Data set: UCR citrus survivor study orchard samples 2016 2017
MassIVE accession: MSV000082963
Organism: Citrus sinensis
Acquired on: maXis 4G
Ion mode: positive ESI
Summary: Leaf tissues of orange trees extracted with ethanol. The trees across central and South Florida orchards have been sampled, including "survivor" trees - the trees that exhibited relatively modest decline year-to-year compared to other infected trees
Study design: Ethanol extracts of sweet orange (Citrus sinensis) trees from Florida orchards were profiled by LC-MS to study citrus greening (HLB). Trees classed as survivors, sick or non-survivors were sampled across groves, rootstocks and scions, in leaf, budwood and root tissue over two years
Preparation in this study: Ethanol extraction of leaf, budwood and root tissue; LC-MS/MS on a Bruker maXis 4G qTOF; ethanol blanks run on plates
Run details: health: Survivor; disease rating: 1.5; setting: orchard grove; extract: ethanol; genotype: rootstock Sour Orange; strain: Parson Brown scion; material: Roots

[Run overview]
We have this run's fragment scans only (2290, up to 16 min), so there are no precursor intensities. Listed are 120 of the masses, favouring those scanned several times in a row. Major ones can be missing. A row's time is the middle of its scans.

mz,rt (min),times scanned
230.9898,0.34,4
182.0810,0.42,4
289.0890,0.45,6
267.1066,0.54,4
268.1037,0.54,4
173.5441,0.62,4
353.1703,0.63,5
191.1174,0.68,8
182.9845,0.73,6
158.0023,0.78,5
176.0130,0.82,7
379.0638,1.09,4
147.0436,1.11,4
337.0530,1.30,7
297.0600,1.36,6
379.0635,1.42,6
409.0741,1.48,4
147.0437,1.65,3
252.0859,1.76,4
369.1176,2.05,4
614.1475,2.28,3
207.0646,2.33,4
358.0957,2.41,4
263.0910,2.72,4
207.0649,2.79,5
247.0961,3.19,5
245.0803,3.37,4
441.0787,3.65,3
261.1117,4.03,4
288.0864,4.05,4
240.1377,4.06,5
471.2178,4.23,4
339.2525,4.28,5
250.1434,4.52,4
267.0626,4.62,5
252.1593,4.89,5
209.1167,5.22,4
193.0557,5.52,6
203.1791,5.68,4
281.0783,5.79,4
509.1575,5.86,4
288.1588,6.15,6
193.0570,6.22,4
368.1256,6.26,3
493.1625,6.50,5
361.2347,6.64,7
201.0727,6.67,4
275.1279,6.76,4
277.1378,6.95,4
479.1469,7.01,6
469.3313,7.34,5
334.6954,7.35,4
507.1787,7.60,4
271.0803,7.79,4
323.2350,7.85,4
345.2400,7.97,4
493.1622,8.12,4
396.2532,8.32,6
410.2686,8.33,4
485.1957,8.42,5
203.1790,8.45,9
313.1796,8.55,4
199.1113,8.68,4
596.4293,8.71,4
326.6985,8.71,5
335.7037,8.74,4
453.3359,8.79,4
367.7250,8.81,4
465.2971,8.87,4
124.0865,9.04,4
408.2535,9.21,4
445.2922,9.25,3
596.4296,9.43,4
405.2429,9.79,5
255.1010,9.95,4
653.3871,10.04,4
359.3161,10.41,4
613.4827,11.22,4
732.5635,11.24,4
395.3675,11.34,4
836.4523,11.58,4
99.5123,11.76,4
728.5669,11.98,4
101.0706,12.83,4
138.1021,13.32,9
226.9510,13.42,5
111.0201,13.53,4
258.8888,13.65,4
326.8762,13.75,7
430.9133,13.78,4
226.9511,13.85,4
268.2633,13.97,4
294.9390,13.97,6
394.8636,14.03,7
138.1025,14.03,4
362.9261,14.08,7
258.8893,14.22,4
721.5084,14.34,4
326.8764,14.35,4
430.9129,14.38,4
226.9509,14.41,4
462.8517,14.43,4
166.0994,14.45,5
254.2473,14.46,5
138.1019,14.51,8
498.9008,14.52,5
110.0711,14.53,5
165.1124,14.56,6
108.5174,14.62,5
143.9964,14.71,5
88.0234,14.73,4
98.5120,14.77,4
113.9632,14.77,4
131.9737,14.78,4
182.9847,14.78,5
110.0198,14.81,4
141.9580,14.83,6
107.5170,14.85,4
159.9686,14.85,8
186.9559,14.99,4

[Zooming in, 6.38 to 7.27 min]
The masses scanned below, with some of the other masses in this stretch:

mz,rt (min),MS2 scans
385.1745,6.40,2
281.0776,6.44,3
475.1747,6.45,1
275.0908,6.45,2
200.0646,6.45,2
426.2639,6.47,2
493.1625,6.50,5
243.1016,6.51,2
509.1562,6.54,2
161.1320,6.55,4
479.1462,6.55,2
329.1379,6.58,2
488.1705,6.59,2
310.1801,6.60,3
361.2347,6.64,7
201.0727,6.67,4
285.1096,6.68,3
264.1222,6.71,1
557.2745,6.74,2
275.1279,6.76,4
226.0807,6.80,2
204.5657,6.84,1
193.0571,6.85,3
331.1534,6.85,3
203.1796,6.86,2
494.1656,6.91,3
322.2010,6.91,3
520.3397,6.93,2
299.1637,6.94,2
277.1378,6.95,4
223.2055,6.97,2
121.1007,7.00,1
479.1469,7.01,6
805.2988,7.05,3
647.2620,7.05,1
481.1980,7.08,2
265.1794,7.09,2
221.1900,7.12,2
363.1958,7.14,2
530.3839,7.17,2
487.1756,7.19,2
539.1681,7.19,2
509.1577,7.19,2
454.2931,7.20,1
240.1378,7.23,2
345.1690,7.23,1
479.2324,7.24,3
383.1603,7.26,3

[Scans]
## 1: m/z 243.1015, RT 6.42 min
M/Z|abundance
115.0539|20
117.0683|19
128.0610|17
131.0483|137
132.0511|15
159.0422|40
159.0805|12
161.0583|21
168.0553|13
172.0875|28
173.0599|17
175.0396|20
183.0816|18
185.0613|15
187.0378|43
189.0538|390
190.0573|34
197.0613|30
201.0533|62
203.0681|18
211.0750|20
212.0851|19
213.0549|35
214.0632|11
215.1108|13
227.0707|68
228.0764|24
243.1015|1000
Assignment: The ion is C15H15O3+. Class: Coumarins and derivatives.
Fragment ions:
- 115.0539 C9H7+
- 131.0483 C9H7O+
- 173.0599 C11H9O2+ (C4H6O lost)
- 175.0396 C10H7O3+ (C5H8 lost)
- 187.0378 C11H7O3+ (C4H8 lost)
- 189.0538 C11H9O3+ (C4H6 lost)
- 211.0750 C14H11O2+ (CH4O lost)
- 213.0549 C13H9O3+ (C2H6 lost)
- 227.0707 C14H11O3+ (CH4 lost)
- 243.1015 precursor

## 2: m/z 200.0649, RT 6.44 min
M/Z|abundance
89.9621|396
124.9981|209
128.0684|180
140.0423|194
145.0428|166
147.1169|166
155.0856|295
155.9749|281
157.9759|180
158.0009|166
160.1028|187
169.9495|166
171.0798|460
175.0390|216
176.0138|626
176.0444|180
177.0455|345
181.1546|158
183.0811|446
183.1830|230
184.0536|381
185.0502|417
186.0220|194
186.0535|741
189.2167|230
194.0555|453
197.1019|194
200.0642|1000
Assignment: By mass alone: 155.0856 C12H11+.

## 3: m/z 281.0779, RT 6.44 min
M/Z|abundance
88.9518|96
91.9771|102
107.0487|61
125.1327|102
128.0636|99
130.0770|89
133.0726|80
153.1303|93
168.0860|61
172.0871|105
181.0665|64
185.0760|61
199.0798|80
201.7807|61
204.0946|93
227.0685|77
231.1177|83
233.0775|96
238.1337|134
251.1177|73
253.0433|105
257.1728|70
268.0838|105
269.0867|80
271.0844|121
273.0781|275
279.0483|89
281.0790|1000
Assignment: Ion formula probably C15H14NaO4+. Another ion of the same compound would help confirm this.

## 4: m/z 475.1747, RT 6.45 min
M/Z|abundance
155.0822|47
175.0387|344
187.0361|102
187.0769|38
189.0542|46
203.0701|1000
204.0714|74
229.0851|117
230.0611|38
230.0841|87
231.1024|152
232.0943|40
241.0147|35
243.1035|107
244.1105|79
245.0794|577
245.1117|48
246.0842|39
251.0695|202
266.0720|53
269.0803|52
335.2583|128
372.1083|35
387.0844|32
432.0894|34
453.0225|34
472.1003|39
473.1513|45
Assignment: Not annotated.

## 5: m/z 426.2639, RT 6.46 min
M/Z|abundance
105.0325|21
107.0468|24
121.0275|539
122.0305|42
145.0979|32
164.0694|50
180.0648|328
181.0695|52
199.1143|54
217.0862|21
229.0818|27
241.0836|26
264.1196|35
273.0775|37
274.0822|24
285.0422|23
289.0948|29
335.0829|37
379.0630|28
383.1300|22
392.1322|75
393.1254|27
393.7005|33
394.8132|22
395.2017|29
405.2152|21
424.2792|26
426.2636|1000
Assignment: Ion formula probably C26H36NO4+.
Fragment ions:
- 121.0275 C7H5O2+
- 164.0694 C9H10NO2+
- 180.0648 C9H10NO3+
- 426.2636 precursor

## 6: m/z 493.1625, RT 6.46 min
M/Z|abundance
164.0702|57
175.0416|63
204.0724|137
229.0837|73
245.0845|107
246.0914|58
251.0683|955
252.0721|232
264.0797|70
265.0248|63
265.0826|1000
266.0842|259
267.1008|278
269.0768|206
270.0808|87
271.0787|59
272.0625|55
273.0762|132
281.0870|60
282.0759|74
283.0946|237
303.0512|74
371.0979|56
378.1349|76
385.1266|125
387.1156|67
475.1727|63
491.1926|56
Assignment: Likely formula C29H26O6 ([M+Na]+, ion C29H26NaO6+). A better scan would help confirm this.
Fragment ions:
- 229.0837 C12H14NaO3+
- 251.0683 C14H12NaO3+
- 265.0826 C15H14NaO3+
- 267.1008 C17H15O3+
- 273.0762 C15H13O5+
- 283.0946 C15H16NaO4+

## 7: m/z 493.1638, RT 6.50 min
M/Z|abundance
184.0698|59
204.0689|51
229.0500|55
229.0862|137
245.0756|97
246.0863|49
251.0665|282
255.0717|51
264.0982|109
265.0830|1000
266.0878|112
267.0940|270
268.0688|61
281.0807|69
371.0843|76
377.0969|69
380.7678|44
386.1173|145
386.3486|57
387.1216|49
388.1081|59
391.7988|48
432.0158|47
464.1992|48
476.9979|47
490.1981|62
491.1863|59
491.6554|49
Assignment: Likely formula C29H26O6 ([M+Na]+, ion C29H26NaO6+). A better scan would help confirm this.
Fragment ions:
- 229.0500 C13H9O4+
- 229.0862 C14H13O3+
- 251.0665 C14H12NaO3+
- 264.0982 C14H16O5+•
- 265.0830 C15H14NaO3+
- 281.0807 C17H13O4+

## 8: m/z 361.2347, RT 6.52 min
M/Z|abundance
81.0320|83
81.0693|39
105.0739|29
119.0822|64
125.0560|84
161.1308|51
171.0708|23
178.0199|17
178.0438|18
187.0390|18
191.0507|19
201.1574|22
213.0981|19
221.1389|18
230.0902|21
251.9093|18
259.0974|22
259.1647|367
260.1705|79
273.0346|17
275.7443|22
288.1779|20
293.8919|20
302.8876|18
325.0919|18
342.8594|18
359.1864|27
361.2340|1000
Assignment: Ion formula probably C20H34NaO4+.

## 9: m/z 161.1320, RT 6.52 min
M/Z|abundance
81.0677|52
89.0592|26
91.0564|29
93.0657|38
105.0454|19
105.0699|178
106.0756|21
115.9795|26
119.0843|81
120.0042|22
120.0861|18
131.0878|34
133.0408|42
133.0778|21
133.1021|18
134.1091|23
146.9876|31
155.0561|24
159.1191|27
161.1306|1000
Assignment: Mass differences fit C3H6 to 119.0843, C4H8 to 105.0699. By mass alone: 105.0699 C8H9+.

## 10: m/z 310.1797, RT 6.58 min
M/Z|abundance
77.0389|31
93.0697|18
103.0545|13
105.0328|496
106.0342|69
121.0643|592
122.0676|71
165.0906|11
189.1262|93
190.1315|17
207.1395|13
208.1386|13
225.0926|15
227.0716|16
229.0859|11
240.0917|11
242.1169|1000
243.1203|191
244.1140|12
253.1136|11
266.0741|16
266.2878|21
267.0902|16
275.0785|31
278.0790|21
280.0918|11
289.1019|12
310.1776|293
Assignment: The ion is C20H24NO2+. Class: Benzene and substituted derivatives.
Fragment ions:
- 105.0328 C7H5O+
- 121.0643 C8H9O+
- 189.1262 C13H17O+
- 242.1169 C15H16NO2+ (C5H8 lost)
- 310.1776 precursor

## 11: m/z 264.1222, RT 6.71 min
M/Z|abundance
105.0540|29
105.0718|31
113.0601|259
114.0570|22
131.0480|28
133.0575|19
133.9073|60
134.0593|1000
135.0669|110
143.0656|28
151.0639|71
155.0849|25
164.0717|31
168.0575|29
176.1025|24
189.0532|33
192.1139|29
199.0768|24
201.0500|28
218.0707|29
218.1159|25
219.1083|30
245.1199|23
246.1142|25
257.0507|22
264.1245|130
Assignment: Likely formula C14H17NO4 ([M+H]+, ion C14H18NO4+). Class: Benzene and substituted derivatives.
Fragment ions:
- 113.0601 C6H9O2+
- 134.0593 C8H8NO+
- 135.0669 C8H9NO+•
- 264.1245 precursor

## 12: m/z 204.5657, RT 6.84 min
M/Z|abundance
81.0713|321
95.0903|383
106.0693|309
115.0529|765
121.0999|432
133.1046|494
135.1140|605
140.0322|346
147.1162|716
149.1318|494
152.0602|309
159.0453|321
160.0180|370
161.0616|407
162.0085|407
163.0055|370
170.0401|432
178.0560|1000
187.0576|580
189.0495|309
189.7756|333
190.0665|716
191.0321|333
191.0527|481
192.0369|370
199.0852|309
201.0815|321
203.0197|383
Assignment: Not annotated.

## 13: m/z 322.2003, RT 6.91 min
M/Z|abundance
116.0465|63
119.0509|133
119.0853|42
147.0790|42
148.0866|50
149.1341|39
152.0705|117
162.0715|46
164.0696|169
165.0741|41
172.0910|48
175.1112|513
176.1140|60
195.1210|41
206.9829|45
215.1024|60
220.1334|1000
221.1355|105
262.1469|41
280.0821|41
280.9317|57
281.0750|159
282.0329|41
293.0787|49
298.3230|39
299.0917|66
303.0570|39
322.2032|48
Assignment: Likely formula C18H27NO4 ([M+H]+, ion C18H28NO4+).
Fragment ions:
- 119.0853 C9H11+
- 152.0705 C8H10NO2+
- 164.0696 C9H10NO2+
- 175.1112 C12H15O+
- 220.1334 C13H18NO2+
- 322.2032 precursor

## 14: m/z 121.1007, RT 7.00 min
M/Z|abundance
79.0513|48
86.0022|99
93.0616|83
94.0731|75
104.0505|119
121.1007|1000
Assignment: Ion formula probably C9H13+.

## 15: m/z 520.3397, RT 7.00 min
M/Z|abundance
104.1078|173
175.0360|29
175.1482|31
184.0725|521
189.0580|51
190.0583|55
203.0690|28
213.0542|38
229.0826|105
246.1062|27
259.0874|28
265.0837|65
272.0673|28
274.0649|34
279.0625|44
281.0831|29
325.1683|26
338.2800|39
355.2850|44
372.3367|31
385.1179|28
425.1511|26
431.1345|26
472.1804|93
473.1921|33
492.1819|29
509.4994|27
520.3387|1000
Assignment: LPC 18:2, C26H50NO7P, [M+H]+; lysophosphatidylcholine by its class-specific fragments.
Fragment ions:
- 104.1078 C5H14NO+
- 175.0360 C3H12O6P+
- 175.1482 C13H19+
- 184.0725 C5H15NO4P+
- 213.0542 C13H9O3+
- 229.0826 C7H18O6P+
- 265.0837 C10H18O6P+
- 272.0673 C11H15NO5P+
- 279.0625 C10H16O7P+
- 338.2800 C17H41NO3P+
- 355.2850 C21H39O4+
- 520.3387 precursor

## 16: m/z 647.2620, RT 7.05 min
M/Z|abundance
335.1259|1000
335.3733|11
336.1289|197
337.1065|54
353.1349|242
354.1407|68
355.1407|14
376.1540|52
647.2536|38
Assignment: The ion is C38H40NaO8+. Class: Coumarins and derivatives.
Fragment ions:
- 337.1065 C20H17O5+
- 353.1349 C19H22NaO5+
- 647.2536 precursor

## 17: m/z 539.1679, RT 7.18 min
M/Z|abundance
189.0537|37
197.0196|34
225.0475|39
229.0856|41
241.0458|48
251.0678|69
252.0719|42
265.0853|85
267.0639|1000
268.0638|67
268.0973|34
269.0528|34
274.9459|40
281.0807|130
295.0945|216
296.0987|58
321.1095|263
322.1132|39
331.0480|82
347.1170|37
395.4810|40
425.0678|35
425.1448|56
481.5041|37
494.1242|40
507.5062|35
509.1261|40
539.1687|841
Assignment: Likely formula C30H28O8 ([M+Na]+, ion C30H28NaO8+).
Fragment ions:
- 229.0856 C14H13O3+
- 241.0458 C12H10NaO4+
- 251.0678 C14H12NaO3+
- 265.0853 C17H13O3+
- 267.0639 C16H11O4+
- 281.0807 C17H13O4+
- 295.0945 C16H16NaO4+
- 321.1095 C18H18NaO4+
- 539.1687 precursor

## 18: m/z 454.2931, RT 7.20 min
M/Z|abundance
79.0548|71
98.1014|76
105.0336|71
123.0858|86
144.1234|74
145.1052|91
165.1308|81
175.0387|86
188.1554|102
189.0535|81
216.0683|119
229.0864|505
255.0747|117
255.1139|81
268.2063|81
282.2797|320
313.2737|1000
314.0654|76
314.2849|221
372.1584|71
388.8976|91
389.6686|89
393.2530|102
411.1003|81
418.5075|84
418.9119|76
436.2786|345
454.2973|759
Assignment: LPE 16:0, C21H44NO7P, [M+H]+; lysophosphatidylethanolamine by its class-specific fragments.
Fragment ions:
- 79.0548 C6H7+
- 105.0336 C7H5O+
- 175.0387 C10H7O3+
- 189.0535 C11H9O3+
- 282.2797 C18H36NO+
- 313.2737 C19H37O3+
- 454.2973 precursor

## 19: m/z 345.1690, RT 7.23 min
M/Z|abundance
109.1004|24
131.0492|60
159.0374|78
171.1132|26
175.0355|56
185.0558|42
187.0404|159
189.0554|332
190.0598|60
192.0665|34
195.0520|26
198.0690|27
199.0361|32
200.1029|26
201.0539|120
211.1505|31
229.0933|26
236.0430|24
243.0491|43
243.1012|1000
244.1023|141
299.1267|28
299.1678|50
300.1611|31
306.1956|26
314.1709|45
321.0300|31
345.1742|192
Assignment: Likely formula C20H24O5 ([M+H]+, ion C20H25O5+). Class: Coumarins and derivatives.
Fragment ions:
- 131.0492 C9H7O+
- 189.0554 C11H9O3+
- 201.0539 C12H9O3+
- 243.1012 C15H15O3+

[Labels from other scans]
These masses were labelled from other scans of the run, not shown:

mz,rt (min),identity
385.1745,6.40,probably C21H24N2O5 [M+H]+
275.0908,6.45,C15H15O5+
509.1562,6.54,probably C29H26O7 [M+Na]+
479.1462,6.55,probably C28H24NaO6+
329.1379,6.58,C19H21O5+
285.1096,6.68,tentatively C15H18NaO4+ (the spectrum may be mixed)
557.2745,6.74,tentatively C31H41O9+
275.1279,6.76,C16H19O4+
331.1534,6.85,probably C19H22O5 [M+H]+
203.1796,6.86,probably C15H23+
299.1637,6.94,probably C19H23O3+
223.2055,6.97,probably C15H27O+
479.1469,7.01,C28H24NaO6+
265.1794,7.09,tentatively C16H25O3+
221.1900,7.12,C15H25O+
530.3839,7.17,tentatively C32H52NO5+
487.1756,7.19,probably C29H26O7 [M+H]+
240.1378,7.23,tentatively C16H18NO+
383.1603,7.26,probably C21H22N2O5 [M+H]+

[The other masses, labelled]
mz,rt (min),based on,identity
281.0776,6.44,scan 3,tentatively C15H14NaO4+
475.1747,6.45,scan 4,no label
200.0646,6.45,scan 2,no label
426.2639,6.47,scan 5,tentatively C26H36NO4+
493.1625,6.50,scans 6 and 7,probably C29H26O6 [M+Na]+
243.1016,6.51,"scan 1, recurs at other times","C15H15O3+ (perhaps background, or a peak's tail)"
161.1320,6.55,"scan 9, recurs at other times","no label (perhaps background, or a peak's tail)"
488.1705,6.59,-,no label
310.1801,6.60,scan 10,C20H24NO2+
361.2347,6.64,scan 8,tentatively C20H34NaO4+
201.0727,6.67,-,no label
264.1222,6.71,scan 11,probably C14H17NO4 [M+H]+
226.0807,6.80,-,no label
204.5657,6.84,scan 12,no label
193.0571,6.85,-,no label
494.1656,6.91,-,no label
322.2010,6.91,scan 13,probably C18H27NO4 [M+H]+
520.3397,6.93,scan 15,"LPC 18:2, C26H50NO7P [M+H]+"
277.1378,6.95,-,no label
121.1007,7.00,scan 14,tentatively C9H13+
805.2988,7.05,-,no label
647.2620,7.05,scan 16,C38H40NaO8+
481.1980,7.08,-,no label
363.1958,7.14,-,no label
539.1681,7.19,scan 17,probably C30H28O8 [M+Na]+
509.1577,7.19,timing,probably [M+Na]+ of the molecule that gives 487.1756 (C29H26O7)
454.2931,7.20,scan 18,"LPE 16:0, C21H44NO7P [M+H]+"
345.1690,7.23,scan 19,probably C20H24O5 [M+H]+
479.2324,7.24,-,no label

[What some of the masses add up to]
- At 7.19 min, 2 masses probably come from one molecule, C29H26O7: 487.1756 [M+H]+ and 509.1577 [M+Na]+.